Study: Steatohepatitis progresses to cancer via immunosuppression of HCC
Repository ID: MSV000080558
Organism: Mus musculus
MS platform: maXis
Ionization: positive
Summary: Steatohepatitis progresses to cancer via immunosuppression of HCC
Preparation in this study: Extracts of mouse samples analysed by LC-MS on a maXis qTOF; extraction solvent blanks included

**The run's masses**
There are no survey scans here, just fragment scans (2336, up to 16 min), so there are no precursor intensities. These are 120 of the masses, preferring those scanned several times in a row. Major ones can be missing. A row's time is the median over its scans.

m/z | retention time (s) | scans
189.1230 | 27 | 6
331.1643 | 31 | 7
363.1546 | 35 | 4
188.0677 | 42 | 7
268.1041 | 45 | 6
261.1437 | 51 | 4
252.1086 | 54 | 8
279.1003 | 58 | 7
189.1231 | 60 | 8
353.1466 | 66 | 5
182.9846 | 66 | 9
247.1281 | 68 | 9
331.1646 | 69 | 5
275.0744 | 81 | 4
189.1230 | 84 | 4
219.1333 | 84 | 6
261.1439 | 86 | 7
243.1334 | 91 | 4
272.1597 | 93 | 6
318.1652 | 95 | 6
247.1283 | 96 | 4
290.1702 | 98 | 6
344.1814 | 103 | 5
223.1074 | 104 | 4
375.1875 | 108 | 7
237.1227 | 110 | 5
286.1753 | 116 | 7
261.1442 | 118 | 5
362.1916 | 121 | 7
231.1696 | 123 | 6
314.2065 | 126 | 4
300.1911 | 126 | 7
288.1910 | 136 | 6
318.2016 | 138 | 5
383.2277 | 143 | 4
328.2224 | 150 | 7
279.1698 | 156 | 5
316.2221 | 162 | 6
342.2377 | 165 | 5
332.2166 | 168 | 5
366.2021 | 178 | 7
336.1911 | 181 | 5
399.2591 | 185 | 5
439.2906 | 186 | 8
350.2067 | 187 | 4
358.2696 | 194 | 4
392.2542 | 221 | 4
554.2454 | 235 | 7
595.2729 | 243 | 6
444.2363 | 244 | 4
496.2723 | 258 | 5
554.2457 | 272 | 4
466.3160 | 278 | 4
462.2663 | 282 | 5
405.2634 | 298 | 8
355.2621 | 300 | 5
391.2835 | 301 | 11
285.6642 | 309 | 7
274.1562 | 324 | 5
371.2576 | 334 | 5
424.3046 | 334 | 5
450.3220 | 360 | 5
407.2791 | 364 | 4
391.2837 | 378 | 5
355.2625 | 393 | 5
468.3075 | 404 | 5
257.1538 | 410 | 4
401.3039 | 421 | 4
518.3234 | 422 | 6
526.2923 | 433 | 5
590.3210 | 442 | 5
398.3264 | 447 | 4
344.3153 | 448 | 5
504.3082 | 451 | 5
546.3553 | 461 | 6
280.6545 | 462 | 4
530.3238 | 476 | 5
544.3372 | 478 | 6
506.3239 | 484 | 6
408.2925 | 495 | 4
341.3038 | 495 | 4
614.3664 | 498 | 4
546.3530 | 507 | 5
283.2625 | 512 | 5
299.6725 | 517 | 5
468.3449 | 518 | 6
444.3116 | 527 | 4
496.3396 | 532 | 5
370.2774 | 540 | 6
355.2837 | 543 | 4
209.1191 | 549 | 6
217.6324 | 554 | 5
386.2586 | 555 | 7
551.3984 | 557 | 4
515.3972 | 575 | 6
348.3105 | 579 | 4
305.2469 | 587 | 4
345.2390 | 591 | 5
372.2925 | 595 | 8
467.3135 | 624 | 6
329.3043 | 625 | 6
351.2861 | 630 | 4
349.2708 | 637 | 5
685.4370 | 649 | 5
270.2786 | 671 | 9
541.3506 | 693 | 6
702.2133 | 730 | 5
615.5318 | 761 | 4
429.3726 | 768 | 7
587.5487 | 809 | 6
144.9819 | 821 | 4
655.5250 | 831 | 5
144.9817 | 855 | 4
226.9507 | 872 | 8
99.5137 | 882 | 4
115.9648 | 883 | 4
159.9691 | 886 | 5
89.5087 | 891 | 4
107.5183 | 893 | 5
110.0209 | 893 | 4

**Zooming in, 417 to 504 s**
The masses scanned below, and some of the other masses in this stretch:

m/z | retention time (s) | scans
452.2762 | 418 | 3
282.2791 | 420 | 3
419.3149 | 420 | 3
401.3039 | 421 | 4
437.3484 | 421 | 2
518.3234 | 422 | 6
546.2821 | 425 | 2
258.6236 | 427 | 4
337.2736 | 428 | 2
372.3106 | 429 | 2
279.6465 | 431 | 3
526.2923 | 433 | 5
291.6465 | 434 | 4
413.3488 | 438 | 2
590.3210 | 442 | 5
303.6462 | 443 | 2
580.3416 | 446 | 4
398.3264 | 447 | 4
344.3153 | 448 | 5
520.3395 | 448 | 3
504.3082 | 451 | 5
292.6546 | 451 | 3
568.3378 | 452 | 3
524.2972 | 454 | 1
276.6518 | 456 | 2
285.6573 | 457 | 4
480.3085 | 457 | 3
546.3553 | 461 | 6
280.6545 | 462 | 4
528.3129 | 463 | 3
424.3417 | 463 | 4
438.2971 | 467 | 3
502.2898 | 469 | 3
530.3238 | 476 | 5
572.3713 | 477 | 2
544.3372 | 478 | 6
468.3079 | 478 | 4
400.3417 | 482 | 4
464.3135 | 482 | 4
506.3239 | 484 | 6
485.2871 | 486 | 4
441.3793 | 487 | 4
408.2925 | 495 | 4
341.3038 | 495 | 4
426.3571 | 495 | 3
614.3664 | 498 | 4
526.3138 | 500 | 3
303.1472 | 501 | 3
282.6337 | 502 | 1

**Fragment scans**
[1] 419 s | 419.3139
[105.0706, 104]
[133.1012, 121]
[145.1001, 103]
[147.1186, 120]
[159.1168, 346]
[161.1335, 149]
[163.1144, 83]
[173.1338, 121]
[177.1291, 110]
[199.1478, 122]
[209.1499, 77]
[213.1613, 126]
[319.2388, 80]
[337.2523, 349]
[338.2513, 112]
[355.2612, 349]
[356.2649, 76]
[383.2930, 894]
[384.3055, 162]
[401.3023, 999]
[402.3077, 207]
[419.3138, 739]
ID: The ion is C26H43O4+. This scan alone may not settle the call.

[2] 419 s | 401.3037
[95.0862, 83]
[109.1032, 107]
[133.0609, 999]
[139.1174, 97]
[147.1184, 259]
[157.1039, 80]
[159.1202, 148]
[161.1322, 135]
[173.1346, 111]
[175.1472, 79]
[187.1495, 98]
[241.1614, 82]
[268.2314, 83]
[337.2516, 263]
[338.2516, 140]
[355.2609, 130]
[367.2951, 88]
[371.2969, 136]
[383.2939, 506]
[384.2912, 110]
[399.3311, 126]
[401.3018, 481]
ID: The ion is C26H41O3+.

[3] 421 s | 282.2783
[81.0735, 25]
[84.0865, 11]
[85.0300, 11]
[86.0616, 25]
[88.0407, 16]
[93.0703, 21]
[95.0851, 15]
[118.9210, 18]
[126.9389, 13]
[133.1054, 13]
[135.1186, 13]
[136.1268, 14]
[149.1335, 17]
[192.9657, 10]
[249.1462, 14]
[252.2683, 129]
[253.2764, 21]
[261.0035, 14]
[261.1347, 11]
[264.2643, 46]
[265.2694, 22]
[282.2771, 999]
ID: Precursor loses CH2O to 252.2683. Low-mass fragments fit 95.0851 C7H11+.

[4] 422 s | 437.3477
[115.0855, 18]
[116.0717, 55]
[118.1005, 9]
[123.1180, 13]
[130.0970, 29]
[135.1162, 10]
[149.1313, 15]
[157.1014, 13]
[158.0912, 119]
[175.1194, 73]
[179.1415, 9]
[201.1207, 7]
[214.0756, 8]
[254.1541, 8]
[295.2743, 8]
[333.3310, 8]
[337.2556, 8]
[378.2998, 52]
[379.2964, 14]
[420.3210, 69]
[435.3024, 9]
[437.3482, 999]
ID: Ion C24H45N4O3+, likely [M+H]+ of C24H44N4O3; structure open.
Fragment ions: 437.3482 = precursor | 420.3210 = C24H42N3O3+ loss of NH3 | 379.2964 = C22H39N2O3+ loss of C2H6N2 | 378.2998 = C23H40NO3+ loss of CH5N3 | 295.2743 = C18H35N2O+ loss of C6H10N2O2 | 175.1194 = C6H15N4O2+ | 157.1014 = C12H13+ | 135.1162 = C10H15+ | 130.0970 = C5H12N3O+

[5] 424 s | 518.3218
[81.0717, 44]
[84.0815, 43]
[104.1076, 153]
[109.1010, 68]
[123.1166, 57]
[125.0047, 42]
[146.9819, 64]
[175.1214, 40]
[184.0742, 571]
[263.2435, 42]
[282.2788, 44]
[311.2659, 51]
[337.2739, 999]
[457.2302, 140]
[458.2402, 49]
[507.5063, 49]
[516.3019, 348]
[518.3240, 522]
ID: Ion C26H49NO7P+, likely [M+H]+ of C26H48NO7P; structure open. Likely class: Glycerophospholipids.
Fragment ions: 518.3240 = precursor | 337.2739 = C21H37O3+ loss of C5H12NO4P | 282.2788 = C18H36NO+ | 184.0742 = C5H15NO4P+ | 123.1166 = C9H15+ | 109.1010 = C8H13+ | 104.1076 = C5H14NO+ | 84.0815 = C5H10N+

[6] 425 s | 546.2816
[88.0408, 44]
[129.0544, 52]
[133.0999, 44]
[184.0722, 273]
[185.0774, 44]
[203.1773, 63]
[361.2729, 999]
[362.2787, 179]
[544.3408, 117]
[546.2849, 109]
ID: The ion is C26H45NO9P+. Likely class: Glycerophospholipids. This scan alone may not settle the call.
Fragment ions: 546.2849 = precursor | 361.2729 = C23H37O3+ loss of C3H8NO6P | 129.0544 = C6H9O3+

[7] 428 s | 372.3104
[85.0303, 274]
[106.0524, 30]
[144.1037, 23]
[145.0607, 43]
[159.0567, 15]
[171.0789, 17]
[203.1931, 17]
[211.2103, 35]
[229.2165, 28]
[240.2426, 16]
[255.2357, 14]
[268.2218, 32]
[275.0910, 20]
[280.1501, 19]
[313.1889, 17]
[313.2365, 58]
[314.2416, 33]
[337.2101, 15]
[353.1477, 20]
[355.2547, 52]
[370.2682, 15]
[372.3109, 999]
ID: The ion is C21H42NO4+.

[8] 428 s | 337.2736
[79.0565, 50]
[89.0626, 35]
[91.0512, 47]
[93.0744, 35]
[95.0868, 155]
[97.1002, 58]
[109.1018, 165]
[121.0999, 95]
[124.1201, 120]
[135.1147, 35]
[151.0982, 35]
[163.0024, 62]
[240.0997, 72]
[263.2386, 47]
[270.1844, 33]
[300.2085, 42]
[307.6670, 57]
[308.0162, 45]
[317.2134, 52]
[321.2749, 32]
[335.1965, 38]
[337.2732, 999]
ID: The ion is C21H37O3+.

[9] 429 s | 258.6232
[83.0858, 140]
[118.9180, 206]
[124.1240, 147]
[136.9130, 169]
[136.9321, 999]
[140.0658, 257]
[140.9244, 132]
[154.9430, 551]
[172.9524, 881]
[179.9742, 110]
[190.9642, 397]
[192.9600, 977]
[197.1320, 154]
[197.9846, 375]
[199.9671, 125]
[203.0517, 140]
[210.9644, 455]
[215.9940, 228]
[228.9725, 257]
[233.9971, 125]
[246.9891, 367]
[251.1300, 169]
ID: Likely inorganic or metal-containing ion.

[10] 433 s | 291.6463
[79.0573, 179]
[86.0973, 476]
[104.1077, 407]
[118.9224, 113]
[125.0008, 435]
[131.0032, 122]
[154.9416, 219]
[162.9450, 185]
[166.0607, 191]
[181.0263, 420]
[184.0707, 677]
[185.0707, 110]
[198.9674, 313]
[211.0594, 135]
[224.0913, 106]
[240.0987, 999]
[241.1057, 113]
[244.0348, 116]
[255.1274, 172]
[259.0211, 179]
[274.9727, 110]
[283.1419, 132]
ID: Low-mass fragments fit 86.0973 C5H12N+.

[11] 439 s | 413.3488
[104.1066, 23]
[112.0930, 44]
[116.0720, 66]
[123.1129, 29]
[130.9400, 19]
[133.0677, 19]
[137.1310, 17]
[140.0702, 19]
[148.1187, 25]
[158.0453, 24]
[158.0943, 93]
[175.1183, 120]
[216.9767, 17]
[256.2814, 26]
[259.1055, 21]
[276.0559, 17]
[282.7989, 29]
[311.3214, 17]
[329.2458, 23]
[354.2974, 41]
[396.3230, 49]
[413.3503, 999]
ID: Ion C22H45N4O3+, likely [M+H]+ of C22H44N4O3; structure open.

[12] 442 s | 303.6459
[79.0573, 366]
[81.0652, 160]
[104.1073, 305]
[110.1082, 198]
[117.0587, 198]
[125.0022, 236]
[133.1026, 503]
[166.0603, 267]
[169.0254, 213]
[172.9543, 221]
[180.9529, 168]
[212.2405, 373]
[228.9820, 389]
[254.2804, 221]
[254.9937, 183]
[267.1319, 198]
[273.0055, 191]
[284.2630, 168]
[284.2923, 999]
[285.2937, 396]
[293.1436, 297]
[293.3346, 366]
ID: No annotation.

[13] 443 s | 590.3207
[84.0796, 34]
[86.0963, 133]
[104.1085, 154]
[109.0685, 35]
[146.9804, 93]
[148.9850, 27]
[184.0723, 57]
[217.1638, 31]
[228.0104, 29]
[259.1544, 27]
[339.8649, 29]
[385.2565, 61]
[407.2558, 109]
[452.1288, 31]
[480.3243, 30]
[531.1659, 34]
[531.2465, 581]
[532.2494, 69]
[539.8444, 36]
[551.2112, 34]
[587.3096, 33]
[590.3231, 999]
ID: Probably LPC 22:6, C30H50NO7P, as [M+Na]+.
Fragment ions: 590.3231 = precursor | 531.2465 = C27H41NaO7P+ loss of C3H9N | 480.3243 = C27H47NO4P+ loss of C3H3NaO3 | 86.0963 = C5H12N+

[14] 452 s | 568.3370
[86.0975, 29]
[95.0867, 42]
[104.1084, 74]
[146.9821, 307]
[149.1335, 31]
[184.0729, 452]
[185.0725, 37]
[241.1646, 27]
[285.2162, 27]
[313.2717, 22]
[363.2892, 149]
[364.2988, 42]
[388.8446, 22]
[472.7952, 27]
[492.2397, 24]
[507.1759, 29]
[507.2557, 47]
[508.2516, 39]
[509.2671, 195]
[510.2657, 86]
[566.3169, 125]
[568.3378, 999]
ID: Probably LPC 22:6, C30H50NO7P, as [M+H]+. This scan alone may not settle the call.
Fragment ions: 568.3378 = precursor | 509.2671 = C27H42O7P+ loss of C3H9N | 363.2892 = C23H39O3+ | 184.0729 = C5H15NO4P+ | 149.1335 = C11H17+

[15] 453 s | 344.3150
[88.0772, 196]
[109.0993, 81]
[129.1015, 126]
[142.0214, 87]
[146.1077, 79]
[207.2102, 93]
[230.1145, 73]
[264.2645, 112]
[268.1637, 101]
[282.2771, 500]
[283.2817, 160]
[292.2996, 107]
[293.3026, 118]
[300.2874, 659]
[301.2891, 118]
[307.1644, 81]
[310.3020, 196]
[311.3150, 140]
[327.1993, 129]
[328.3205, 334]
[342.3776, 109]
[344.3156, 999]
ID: Tentative composition C20H42NO3+.

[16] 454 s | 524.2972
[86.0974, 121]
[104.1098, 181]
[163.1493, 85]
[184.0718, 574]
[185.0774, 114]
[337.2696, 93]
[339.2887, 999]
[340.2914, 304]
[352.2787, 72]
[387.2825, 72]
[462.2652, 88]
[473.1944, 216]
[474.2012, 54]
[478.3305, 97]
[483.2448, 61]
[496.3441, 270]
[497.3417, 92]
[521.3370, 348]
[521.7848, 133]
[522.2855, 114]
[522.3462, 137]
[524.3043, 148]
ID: Ion C24H47NO9P+, likely [M+H]+ of C24H46NO9P; structure open.

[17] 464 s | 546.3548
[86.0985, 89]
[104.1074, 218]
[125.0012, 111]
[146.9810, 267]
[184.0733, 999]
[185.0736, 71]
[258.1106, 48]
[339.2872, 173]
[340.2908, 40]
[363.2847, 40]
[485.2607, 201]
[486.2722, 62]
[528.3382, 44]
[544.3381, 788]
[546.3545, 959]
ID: A weak lead: LPC 20:3, C28H52NO7P, [M+H]+.

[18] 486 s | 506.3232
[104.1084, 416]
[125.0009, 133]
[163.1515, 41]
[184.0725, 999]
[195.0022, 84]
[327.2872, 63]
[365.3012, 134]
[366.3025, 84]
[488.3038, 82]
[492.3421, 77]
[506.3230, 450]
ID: Tentative composition C25H49NO7P+. This scan alone may not settle the call.
Fragment ions: 506.3230 = precursor | 184.0725 = C5H15NO4P+

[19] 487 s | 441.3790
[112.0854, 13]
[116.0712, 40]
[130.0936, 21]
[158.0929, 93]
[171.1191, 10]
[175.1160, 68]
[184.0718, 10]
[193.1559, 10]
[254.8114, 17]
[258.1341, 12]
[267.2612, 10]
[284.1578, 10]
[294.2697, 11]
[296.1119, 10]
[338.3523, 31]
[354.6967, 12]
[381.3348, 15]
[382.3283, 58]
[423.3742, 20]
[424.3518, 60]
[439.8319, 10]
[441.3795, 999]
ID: [M+H]+ of C24H48N4O3; a weak lead is CCCCCCCCCCCCCCCCCC(=O)NC(CCCN=C(N)N)C(=O)O or something close to it.

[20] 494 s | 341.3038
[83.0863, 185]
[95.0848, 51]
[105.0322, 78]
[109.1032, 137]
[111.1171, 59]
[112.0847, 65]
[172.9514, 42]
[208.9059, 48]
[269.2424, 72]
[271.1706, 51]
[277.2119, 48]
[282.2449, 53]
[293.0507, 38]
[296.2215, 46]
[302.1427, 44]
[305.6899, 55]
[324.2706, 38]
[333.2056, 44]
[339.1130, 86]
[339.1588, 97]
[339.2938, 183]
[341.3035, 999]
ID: Tentative composition C21H41O3+.

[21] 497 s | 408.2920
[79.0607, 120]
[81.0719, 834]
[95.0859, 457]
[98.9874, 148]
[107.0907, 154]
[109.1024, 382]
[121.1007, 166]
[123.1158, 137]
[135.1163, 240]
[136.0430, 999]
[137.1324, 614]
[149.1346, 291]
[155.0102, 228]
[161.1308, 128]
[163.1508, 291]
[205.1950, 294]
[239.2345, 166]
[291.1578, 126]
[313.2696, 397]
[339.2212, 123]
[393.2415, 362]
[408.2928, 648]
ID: Tentative composition C24H42NO2S+.

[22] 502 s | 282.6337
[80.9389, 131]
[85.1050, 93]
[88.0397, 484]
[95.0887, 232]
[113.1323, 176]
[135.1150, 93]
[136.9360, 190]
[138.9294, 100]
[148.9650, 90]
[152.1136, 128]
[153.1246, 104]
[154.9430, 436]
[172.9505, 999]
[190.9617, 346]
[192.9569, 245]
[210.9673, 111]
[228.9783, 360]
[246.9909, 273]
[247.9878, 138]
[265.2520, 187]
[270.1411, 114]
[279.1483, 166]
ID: Not annotated.

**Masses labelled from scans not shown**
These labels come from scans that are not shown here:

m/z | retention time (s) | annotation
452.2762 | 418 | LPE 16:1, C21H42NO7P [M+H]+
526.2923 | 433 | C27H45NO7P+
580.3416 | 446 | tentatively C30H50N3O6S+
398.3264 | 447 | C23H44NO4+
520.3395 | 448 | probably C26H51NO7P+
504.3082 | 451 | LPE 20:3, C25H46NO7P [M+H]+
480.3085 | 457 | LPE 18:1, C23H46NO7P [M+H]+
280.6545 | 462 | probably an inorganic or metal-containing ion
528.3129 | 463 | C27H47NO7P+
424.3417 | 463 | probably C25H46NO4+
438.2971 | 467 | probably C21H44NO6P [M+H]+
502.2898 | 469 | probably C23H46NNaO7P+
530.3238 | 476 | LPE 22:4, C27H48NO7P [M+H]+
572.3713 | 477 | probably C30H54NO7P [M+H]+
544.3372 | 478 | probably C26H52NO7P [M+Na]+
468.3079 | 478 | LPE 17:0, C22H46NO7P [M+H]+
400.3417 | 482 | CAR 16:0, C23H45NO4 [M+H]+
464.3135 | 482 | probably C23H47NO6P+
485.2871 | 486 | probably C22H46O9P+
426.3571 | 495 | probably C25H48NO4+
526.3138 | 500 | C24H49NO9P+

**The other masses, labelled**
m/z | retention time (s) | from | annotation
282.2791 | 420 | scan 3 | unknown
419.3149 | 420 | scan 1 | probably C26H43O4+
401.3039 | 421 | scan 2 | probably C26H41O3+
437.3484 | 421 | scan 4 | probably C24H44N4O3 [M+H]+
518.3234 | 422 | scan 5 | probably C26H48NO7P [M+H]+
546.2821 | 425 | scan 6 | probably C26H45NO9P+
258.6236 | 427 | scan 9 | probably an inorganic or metal-containing ion
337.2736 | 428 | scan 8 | probably C21H37O3+
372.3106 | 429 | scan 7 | probably C21H42NO4+
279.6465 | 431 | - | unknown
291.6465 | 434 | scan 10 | unknown
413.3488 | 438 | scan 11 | probably C22H44N4O3 [M+H]+
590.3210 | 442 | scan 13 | likely LPC 22:6, C30H50NO7P [M+Na]+
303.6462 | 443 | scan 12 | unknown
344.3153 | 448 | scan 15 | tentatively C20H42NO3+
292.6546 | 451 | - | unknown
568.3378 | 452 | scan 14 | likely LPC 22:6, C30H50NO7P [M+H]+
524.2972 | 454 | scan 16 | probably C24H46NO9P [M+H]+
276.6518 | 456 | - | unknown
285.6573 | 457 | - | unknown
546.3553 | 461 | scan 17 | tentatively LPC 20:3, C28H52NO7P [M+H]+
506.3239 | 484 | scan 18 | tentatively C25H49NO7P+
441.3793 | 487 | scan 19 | tentatively CCCCCCCCCCCCCCCCCC(=O)NC(CCCN=C(N)N)C(=O)O or an isomer, C24H48N4O3 [M+H]+
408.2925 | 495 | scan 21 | tentatively C24H42NO2S+
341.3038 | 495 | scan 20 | tentatively C21H41O3+
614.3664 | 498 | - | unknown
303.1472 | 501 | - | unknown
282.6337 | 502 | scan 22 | unknown